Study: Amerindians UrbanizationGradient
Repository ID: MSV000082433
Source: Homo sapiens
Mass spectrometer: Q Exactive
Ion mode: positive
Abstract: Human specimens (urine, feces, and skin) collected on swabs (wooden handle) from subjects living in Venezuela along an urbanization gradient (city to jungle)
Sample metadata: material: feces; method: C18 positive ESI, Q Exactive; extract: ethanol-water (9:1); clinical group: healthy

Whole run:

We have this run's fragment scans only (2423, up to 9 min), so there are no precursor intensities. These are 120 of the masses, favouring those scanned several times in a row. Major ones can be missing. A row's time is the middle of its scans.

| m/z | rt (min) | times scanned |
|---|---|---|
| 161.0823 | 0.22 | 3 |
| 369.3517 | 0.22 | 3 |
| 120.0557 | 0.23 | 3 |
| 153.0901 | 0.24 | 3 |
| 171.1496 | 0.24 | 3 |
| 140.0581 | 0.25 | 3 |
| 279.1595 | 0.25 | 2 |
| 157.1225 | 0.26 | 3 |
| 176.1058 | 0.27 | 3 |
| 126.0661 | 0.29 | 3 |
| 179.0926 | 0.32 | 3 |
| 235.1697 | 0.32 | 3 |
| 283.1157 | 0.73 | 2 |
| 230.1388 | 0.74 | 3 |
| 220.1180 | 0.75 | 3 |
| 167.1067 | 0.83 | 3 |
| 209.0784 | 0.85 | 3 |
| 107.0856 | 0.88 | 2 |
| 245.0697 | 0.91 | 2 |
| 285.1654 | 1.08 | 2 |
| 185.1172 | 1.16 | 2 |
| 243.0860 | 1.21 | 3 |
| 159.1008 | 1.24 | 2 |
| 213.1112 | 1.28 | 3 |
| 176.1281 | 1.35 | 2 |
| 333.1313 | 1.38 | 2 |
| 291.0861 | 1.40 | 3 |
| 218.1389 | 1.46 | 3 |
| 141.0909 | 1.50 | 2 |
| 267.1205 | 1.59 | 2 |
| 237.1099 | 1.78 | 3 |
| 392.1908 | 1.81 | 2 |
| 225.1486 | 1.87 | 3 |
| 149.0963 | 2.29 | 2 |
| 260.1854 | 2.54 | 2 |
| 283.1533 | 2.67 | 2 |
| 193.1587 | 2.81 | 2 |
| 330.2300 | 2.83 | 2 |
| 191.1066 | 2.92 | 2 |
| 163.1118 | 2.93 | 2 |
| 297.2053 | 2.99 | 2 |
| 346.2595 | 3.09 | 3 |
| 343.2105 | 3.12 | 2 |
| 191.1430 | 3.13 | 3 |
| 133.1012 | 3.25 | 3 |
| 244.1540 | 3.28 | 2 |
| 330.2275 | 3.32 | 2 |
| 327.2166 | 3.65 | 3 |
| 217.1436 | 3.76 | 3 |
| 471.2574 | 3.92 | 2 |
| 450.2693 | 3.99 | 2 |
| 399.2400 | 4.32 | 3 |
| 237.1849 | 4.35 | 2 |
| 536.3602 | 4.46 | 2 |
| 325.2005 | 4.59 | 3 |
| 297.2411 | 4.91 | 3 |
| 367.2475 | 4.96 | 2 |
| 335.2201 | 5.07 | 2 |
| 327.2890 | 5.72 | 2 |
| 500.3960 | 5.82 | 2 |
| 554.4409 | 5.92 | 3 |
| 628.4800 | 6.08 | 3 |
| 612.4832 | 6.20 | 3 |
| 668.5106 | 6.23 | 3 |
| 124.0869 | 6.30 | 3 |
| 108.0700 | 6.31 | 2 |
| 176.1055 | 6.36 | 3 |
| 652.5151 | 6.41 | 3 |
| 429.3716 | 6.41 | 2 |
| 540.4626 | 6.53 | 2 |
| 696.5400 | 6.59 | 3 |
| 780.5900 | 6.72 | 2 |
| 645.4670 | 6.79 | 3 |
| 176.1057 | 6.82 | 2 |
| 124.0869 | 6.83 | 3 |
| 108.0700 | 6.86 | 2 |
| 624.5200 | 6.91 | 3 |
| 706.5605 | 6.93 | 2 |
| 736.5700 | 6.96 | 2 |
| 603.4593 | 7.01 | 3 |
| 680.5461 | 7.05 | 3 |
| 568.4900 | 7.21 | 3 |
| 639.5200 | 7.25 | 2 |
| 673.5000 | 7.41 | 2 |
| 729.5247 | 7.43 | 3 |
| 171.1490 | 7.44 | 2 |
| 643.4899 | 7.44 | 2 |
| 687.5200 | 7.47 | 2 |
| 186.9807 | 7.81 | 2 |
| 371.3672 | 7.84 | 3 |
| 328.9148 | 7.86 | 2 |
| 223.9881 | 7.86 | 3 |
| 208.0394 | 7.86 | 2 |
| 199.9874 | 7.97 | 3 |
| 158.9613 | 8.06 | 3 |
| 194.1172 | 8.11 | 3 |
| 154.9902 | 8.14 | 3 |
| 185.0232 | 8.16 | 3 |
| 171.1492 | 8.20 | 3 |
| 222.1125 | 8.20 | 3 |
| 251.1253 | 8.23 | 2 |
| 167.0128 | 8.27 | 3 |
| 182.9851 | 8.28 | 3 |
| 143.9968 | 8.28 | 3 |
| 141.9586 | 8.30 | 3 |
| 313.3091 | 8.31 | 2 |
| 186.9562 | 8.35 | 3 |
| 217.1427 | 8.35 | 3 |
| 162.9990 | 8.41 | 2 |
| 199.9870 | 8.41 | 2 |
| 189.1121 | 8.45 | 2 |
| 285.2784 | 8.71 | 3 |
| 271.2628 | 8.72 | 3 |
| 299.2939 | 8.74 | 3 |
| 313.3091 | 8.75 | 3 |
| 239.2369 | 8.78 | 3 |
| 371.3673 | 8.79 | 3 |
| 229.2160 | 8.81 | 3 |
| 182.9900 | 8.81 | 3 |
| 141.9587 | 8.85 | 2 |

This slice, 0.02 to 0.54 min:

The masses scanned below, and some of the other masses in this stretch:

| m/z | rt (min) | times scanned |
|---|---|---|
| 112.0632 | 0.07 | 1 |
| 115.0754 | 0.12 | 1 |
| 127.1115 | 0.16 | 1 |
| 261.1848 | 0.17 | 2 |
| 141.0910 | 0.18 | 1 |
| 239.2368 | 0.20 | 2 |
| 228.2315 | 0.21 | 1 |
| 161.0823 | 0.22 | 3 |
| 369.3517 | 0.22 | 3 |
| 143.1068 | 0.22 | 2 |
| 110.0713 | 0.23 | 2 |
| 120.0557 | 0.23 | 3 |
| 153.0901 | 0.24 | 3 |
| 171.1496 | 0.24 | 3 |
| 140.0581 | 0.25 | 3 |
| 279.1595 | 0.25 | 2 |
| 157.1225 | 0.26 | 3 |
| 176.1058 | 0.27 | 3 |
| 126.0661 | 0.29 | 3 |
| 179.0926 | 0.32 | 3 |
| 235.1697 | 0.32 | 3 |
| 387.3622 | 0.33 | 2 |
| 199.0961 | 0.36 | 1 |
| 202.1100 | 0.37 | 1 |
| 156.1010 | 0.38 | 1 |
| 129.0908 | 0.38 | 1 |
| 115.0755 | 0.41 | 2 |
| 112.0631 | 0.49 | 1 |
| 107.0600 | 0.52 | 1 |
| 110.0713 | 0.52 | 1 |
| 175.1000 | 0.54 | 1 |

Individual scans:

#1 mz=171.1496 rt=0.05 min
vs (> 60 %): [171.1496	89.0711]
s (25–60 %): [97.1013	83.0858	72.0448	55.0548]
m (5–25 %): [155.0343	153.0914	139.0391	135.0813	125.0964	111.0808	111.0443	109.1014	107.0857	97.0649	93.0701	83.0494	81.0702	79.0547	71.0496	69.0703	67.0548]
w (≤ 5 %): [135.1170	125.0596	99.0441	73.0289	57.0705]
[M+H]+ of C9H18N2O; best candidate, uncertain: 3-Cyclohexyl-1,1-dimethylurea, CN(C)C(=O)NC1CCCCC1. (p = 0.54).
Fragment ions:
171.1496 = C9H19N2O+ (precursor)
111.0808 = C7H11O+ (C2H8N2 lost)
109.1014 = C8H13+ (CH6N2O lost)
107.0857 = C8H11+
97.1013 = C7H13+ (C2H6N2O lost)
97.0649 = C6H9O+ (C3H10N2 lost)
93.0701 = C7H9+
89.0711 = C3H9N2O+ (C6H10 lost)
83.0858 = C6H11+ (C3H8N2O lost)
83.0494 = C5H7O+ (C4H12N2 lost)
81.0702 = C6H9+ (C3H10N2O lost)
79.0547 = C6H7+
72.0448 = C3H6NO+ (C6H13N lost)
71.0496 = C4H7O+ (C5H12N2 lost)
69.0703 = C5H9+ (C4H10N2O lost)
67.0548 = C5H7+ (C4H12N2O lost)
55.0548 = C4H7+ (C5H12N2O lost)
Chance of each structure for C9H18N2O [M+H]+:
3-Cyclohexyl-1,1-dimethylurea, CN(C)C(=O)NC1CCCCC1: 54%
N,N,4,4,6-pentamethyl-5,6-dihydro-1,3-oxazin-2-amine, CC1CC(C)(C)N=C(N(C)C)O1: 4%
something else: 42%

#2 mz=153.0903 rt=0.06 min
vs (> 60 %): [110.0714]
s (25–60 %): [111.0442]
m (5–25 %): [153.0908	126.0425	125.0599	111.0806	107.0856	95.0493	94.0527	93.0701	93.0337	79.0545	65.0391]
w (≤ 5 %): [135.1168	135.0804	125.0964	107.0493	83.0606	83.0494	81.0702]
Likely formula C9H12O2 ([M+H]+, ion C9H13O2+).

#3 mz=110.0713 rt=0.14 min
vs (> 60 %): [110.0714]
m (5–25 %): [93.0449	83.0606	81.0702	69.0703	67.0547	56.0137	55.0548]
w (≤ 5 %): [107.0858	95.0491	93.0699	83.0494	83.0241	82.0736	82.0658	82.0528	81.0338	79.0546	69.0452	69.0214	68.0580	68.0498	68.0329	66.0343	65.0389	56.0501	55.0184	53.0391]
Likely formula C5H7N3 ([M+H]+, ion C5H8N3+).

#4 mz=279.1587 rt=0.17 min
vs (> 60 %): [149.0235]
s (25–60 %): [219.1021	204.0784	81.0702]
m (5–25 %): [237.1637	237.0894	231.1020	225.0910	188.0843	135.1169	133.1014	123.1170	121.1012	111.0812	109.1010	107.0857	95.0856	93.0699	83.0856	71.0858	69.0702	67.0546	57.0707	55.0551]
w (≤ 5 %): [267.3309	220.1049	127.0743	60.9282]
Likely formula C16H22O4 ([M+H]+, ion C16H23O4+). (p = 0.98). Class: Benzene and substituted derivatives.
Fragment ions:
231.1020 = C14H15O3+
219.1021 = C13H15O3+ (C3H8O lost)
204.0784 = C12H12O3+•
188.0843 = C12H12O2+•
149.0235 = C8H5O3+ (C8H18O lost)
123.1170 = C9H15+ (C7H8O4 lost)
111.0812 = C7H11O+ (C9H12O3 lost)
109.1010 = C8H13+ (C8H10O4 lost)
107.0857 = C8H11+ (C8H12O4 lost)
95.0856 = C7H11+ (C9H12O4 lost)
93.0699 = C7H9+ (C9H14O4 lost)
83.0856 = C6H11+ (C10H12O4 lost)
81.0702 = C6H9+ (C10H14O4 lost)
71.0858 = C5H11+
69.0702 = C5H9+
67.0546 = C5H7+
57.0707 = C4H9+
55.0551 = C4H7+
Chance of each structure for C16H22O4 [M+H]+:
Dibutyl phthalate, CCCCOC(=O)c1ccccc1C(=O)OCCCC: 10%
something else: 90%

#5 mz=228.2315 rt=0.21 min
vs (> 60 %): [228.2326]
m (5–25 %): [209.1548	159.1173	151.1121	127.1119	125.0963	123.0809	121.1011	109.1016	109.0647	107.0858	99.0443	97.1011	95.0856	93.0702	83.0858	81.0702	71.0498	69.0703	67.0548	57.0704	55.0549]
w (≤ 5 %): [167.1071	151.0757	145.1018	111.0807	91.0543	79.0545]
Composition C14H30NO+; not identified further. (p = 0.95).
Fragment ions:
228.2326 = C14H30NO+ (precursor)
127.1119 = C8H15O+ (C6H15N lost)
111.0807 = C7H11O+
109.1016 = C8H13+
107.0858 = C8H11+
97.1011 = C7H13+ (C7H17NO lost)
95.0856 = C7H11+
93.0702 = C7H9+
83.0858 = C6H11+ (C8H19NO lost)
81.0702 = C6H9+
79.0545 = C6H7+
71.0498 = C4H7O+ (C10H23N lost)
69.0703 = C5H9+ (C9H21NO lost)
67.0548 = C5H7+
57.0704 = C4H9+ (C10H21NO lost)
55.0549 = C4H7+ (C10H23NO lost)

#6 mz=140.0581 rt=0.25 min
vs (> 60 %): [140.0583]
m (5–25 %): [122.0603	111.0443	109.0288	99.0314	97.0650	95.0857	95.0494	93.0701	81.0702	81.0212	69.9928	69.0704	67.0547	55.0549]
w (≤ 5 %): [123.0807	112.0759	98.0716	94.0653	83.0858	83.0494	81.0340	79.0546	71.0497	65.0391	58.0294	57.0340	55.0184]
Small ions: 111.0443 C6H7O2+, 109.0288 C6H5O2+, 95.0494 C6H7O+, 94.0653 C6H8N+, 83.0494 C5H7O+, 81.0340 C5H5O+, 79.0546 C6H7+, 71.0497 C4H7O+, 67.0547 C5H7+, 65.0391 C5H5+.

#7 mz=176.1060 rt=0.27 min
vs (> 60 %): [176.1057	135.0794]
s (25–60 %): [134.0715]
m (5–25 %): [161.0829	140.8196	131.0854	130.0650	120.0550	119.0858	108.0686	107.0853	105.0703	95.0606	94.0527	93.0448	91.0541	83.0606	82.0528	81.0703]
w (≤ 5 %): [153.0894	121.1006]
Tentative composition C11H14NO+. The call may need more than this one scan.

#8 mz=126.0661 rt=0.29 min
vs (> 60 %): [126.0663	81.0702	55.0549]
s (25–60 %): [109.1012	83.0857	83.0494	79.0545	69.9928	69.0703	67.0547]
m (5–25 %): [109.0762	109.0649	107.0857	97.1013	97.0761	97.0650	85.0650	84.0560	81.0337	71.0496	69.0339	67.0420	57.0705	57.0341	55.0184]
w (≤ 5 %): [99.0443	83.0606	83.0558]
Composition C5H8N3O+; not identified further. A better scan would help confirm this.

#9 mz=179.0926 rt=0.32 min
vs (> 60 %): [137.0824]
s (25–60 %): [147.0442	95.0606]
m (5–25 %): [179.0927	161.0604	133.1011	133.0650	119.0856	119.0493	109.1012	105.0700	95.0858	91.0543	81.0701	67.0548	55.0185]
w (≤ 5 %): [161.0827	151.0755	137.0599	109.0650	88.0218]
Likely formula C8H10N4O ([M+H]+, ion C8H11N4O+). A better scan would help confirm this. (p = 0.77).
Fragment ions:
179.0927 = C8H11N4O+ (precursor)
137.0824 = C6H9N4+ (C2H2O lost)
95.0606 = C5H7N2+ (C3H4N2O lost)
81.0701 = C6H9+ (C2H2N4O lost)
67.0548 = C5H7+ (C3H4N4O lost)
55.0185 = C3H3O+ (C5H8N4 lost)

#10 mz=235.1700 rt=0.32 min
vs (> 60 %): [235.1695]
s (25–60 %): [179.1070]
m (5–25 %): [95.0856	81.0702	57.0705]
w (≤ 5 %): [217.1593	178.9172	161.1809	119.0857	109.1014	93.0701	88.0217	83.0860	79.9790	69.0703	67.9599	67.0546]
Likely 3,5-Ditert-butyl-4-hydroxybenzaldehyde, CC(C)(C)c1cc(C=O)cc(C(C)(C)C)c1O or a close isomer (C15H22O2, [M+H]+). (p = 0.79).
Fragment ions:
235.1695 = C15H23O2+ (precursor)
217.1593 = C15H21O+ (H2O lost)
179.1070 = C11H15O2+ (C4H8 lost)
119.0857 = C9H11+ (C6H12O2 lost)
109.1014 = C8H13+ (C7H10O2 lost)
95.0856 = C7H11+ (C8H12O2 lost)
93.0701 = C7H9+ (C8H14O2 lost)
83.0860 = C6H11+ (C9H12O2 lost)
81.0702 = C6H9+ (C9H14O2 lost)
69.0703 = C5H9+ (C10H14O2 lost)
67.0546 = C5H7+ (C10H16O2 lost)
57.0705 = C4H9+ (C11H14O2 lost)
Chance of each structure for C15H22O2 [M+H]+:
3,5-Ditert-butyl-4-hydroxybenzaldehyde, CC(C)(C)c1cc(C=O)cc(C(C)(C)C)c1O: 48%
3,5-Di-tert-butylsalicylaldehyde, CC(C)(C)c1cc(C=O)c(O)c(C(C)(C)C)c1: 9%
something else: 43%

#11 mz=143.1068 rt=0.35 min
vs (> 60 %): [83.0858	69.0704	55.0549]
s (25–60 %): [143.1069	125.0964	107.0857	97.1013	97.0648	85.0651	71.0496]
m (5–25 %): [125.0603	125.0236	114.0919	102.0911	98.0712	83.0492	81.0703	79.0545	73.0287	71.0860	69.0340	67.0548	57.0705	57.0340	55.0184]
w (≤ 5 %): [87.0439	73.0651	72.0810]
Likely formula C8H14O2 ([M+H]+, ion C8H15O2+). (p = 0.81).
Fragment ions:
143.1069 = C8H15O2+ (precursor)
107.0857 = C8H11+ (2 H2O lost)
97.1013 = C7H13+ (CH2O2 lost)
97.0648 = C6H9O+ (C2H6O lost)
85.0651 = C5H9O+ (C3H6O lost)
83.0858 = C6H11+ (C2H4O2 lost)
83.0492 = C5H7O+ (C3H8O lost)
81.0703 = C6H9+ (C2H6O2 lost)
79.0545 = C6H7+
73.0287 = C3H5O2+ (C5H10 lost)
71.0860 = C5H11+ (C3H4O2 lost)
71.0496 = C4H7O+ (C4H8O lost)
69.0704 = C5H9+ (C3H6O2 lost)
69.0340 = C4H5O+ (C4H10O lost)
67.0548 = C5H7+ (C3H8O2 lost)
57.0705 = C4H9+ (C4H6O2 lost)
57.0340 = C3H5O+ (C5H10O lost)
55.0549 = C4H7+ (C4H8O2 lost)
55.0184 = C3H3O+ (C5H12O lost)
Chance of each structure for C8H14O2 [M+H]+:
CCCC1CCCC(=O)O1: 10%
something else: 90%

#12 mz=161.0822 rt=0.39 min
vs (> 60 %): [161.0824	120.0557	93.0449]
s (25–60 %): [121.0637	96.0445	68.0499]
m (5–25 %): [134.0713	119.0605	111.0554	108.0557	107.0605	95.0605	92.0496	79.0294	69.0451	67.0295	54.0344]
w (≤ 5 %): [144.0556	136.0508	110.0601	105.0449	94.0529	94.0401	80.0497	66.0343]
Composition C8H9N4+; not identified further. (p = 1.00).
Fragment ions:
161.0824 = C8H9N4+ (precursor)
134.0713 = C7H8N3+ (HCN lost)
121.0637 = C6H7N3+•
120.0557 = C6H6N3+ (C2H3N lost)
119.0605 = C7H7N2+ (CH2N2 lost)
108.0557 = C5H6N3+ (C3H3N lost)
107.0605 = C6H7N2+ (C2H2N2 lost)
105.0449 = C6H5N2+ (C2H4N2 lost)
95.0605 = C5H7N2+ (C3H2N2 lost)
93.0449 = C5H5N2+ (C3H4N2 lost)
92.0496 = C6H6N+ (C2H3N3 lost)
79.0294 = C4H3N2+ (C4H6N2 lost)
69.0451 = C3H5N2+ (C5H4N2 lost)
68.0499 = C4H6N+ (C4H3N3 lost)
67.0295 = C3H3N2+ (C5H6N2 lost)
66.0343 = C4H4N+ (C4H5N3 lost)
54.0344 = C3H4N+ (C5H5N3 lost)

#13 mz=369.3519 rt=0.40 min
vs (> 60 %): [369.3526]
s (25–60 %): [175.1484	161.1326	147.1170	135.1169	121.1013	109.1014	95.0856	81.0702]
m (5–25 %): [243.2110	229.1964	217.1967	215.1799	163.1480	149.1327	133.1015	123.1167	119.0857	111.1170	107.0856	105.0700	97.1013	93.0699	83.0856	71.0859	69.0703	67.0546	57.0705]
Composition C27H45+; not identified further. (p = 1.00). Class: Steroids and steroid derivatives.
Fragment ions:
369.3526 = C27H45+ (precursor)
243.2110 = C18H27+ (C9H18 lost)
229.1964 = C17H25+ (C10H20 lost)
215.1799 = C16H23+ (C11H22 lost)
175.1484 = C13H19+ (C14H26 lost)
163.1480 = C12H19+
161.1326 = C12H17+
149.1327 = C11H17+
147.1170 = C11H15+
123.1167 = C9H15+
119.0857 = C9H11+
111.1170 = C8H15+
109.1014 = C8H13+
107.0856 = C8H11+
105.0700 = C8H9+
97.1013 = C7H13+
95.0856 = C7H11+
93.0699 = C7H9+
83.0856 = C6H11+
81.0702 = C6H9+
71.0859 = C5H11+
69.0703 = C5H9+
67.0546 = C5H7+
57.0705 = C4H9+

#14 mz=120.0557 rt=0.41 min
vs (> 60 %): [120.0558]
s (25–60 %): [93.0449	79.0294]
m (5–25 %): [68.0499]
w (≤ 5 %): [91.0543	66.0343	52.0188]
Composition C6H6N3+; not identified further. (p = 1.00).
Fragment ions:
120.0558 = C6H6N3+ (precursor)
93.0449 = C5H5N2+ (HCN lost)
79.0294 = C4H3N2+ (C2H3N lost)
66.0343 = C4H4N+ (C2H2N2 lost)
52.0188 = C3H2N+ (C3H4N2 lost)

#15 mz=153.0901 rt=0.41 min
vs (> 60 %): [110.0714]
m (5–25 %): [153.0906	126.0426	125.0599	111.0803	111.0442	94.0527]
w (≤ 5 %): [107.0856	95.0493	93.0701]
Likely formula C9H12O2 ([M+H]+, ion C9H13O2+).

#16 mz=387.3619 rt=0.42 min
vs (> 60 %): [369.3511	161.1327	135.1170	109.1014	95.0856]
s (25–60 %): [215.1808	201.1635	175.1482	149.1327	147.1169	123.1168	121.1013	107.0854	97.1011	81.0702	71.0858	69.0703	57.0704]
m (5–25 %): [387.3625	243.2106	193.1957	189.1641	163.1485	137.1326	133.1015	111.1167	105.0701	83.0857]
Likely formula C27H46O ([M+H]+, ion C27H47O+). (p = 0.96). Class: Steroids and steroid derivatives.
Fragment ions:
387.3625 = C27H47O+ (precursor)
369.3511 = C27H45+ (H2O lost)
243.2106 = C18H27+ (C9H20O lost)
215.1808 = C16H23+ (C11H24O lost)
201.1635 = C15H21+ (C12H26O lost)
193.1957 = C14H25+ (C13H22O lost)
189.1641 = C14H21+ (C13H26O lost)
175.1482 = C13H19+
163.1485 = C12H19+
161.1327 = C12H17+
149.1327 = C11H17+
147.1169 = C11H15+
137.1326 = C10H17+
123.1168 = C9H15+
111.1167 = C8H15+
109.1014 = C8H13+
107.0854 = C8H11+
105.0701 = C8H9+
97.1011 = C7H13+
95.0856 = C7H11+
83.0857 = C6H11+
81.0702 = C6H9+
71.0858 = C5H11+
69.0703 = C5H9+
57.0704 = C4H9+
Chance of each structure for C27H46O [M+H]+:
Cholestan-3-One, CC(C)CCCC(C)C1CCC2C3CCC4CC(=O)CCC4(C)C3CCC12C: 17%
CC(C)CCCC(C)C1CCC2C3CCC4CC(O)CCC45CC35CCC12C: 5%
something else: 78%

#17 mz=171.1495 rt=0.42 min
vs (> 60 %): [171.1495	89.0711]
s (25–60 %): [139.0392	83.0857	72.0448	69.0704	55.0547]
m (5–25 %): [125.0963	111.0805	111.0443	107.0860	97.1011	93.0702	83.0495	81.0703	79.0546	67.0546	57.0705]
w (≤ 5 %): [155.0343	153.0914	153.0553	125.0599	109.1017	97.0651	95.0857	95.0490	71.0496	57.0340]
[M+H]+ of C9H18N2O; best candidate, uncertain: 3-Cyclohexyl-1,1-dimethylurea, CN(C)C(=O)NC1CCCCC1. (p = 0.54).
Fragment ions:
171.1495 = C9H19N2O+ (precursor)
111.0805 = C7H11O+ (C2H8N2 lost)
109.1017 = C8H13+ (CH6N2O lost)
107.0860 = C8H11+
97.1011 = C7H13+ (C2H6N2O lost)
97.0651 = C6H9O+ (C3H10N2 lost)
95.0857 = C7H11+ (C2H8N2O lost)
93.0702 = C7H9+
89.0711 = C3H9N2O+ (C6H10 lost)
83.0857 = C6H11+ (C3H8N2O lost)
83.0495 = C5H7O+ (C4H12N2 lost)
81.0703 = C6H9+ (C3H10N2O lost)
79.0546 = C6H7+
72.0448 = C3H6NO+ (C6H13N lost)
71.0496 = C4H7O+ (C5H12N2 lost)
69.0704 = C5H9+ (C4H10N2O lost)
67.0546 = C5H7+ (C4H12N2O lost)
57.0705 = C4H9+ (C5H10N2O lost)
55.0547 = C4H7+ (C5H12N2O lost)
Chance of each structure for C9H18N2O [M+H]+:
3-Cyclohexyl-1,1-dimethylurea, CN(C)C(=O)NC1CCCCC1: 54%
N,N,4,4,6-pentamethyl-5,6-dihydro-1,3-oxazin-2-amine, CC1CC(C)(C)N=C(N(C)C)O1: 3%
something else: 43%

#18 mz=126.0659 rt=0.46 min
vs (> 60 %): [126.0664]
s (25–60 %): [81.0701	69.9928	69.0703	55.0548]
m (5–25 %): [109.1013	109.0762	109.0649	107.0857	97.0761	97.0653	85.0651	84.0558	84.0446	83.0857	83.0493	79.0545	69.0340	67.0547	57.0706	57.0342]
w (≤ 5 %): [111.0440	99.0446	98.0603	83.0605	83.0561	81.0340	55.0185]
Composition C5H8N3O+; not identified further. A better scan would help confirm this.

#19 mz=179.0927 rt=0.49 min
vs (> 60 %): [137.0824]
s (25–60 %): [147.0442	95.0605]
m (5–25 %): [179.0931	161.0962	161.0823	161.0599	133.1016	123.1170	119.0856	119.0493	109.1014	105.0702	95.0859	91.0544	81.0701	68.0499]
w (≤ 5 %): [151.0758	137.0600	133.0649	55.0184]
Likely formula C8H10N4O ([M+H]+, ion C8H11N4O+). A better scan would help confirm this. (p = 0.76).
Fragment ions:
179.0931 = C8H11N4O+ (precursor)
161.0823 = C8H9N4+ (H2O lost)
137.0824 = C6H9N4+ (C2H2O lost)
95.0605 = C5H7N2+ (C3H4N2O lost)
81.0701 = C6H9+ (C2H2N4O lost)
68.0499 = C4H6N+ (C4H5N3O lost)

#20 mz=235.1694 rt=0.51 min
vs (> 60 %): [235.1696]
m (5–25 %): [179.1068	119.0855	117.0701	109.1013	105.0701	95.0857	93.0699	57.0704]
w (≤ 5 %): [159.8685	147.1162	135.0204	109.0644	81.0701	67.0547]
Likely 3,5-Ditert-butyl-4-hydroxybenzaldehyde, CC(C)(C)c1cc(C=O)cc(C(C)(C)C)c1O or a close isomer (C15H22O2, [M+H]+). (p = 0.75).
Fragment ions:
235.1696 = C15H23O2+ (precursor)
179.1068 = C11H15O2+ (C4H8 lost)
147.1162 = C11H15+ (C4H8O2 lost)
119.0855 = C9H11+ (C6H12O2 lost)
117.0701 = C9H9+ (C6H14O2 lost)
109.1013 = C8H13+ (C7H10O2 lost)
109.0644 = C7H9O+ (C8H14O lost)
105.0701 = C8H9+ (C7H14O2 lost)
95.0857 = C7H11+ (C8H12O2 lost)
93.0699 = C7H9+ (C8H14O2 lost)
81.0701 = C6H9+ (C9H14O2 lost)
67.0547 = C5H7+ (C10H16O2 lost)
57.0704 = C4H9+ (C11H14O2 lost)
Chance of each structure for C15H22O2 [M+H]+:
3,5-Ditert-butyl-4-hydroxybenzaldehyde, CC(C)(C)c1cc(C=O)cc(C(C)(C)C)c1O: 46%
3,5-Di-tert-butylsalicylaldehyde, CC(C)(C)c1cc(C=O)c(O)c(C(C)(C)C)c1: 9%
something else: 45%

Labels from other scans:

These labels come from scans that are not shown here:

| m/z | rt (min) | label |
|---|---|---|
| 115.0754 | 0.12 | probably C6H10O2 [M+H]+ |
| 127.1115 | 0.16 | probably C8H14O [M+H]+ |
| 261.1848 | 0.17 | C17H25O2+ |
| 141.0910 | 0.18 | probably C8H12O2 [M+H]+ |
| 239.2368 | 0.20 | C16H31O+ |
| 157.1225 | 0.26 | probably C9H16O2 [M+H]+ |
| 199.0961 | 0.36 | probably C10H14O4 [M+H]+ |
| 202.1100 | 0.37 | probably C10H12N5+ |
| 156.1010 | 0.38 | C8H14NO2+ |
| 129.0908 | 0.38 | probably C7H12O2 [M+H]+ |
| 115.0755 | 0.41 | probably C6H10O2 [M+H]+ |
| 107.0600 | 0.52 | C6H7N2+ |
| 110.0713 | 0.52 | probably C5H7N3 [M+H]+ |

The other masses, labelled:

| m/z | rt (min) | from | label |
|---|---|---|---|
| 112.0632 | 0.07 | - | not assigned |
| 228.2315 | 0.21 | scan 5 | C14H30NO+ |
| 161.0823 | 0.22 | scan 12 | C8H9N4+ |
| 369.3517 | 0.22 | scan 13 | C27H45+ |
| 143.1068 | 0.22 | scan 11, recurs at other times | probably C8H14O2 [M+H]+ (perhaps background, or a peak's tail) |
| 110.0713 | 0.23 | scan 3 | probably C5H7N3 [M+H]+ |
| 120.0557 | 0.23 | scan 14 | C6H6N3+ |
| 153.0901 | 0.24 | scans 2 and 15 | probably C9H12O2 [M+H]+ |
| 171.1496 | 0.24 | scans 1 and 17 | tentatively 3-Cyclohexyl-1,1-dimethylurea, C9H18N2O [M+H]+ |
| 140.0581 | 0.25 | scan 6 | not assigned |
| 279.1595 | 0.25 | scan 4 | probably C16H22O4 [M+H]+ |
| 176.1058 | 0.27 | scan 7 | tentatively C11H14NO+ |
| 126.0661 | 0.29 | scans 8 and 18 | probably C5H8N3O+ |
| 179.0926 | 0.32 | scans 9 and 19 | probably C8H10N4O [M+H]+ |
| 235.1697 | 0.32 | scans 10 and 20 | likely 3,5-Ditert-butyl-4-hydroxybenzaldehyde or an isomer, C15H22O2 [M+H]+, usually a lab contaminant |
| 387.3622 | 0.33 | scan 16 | probably C27H46O [M+H]+ |
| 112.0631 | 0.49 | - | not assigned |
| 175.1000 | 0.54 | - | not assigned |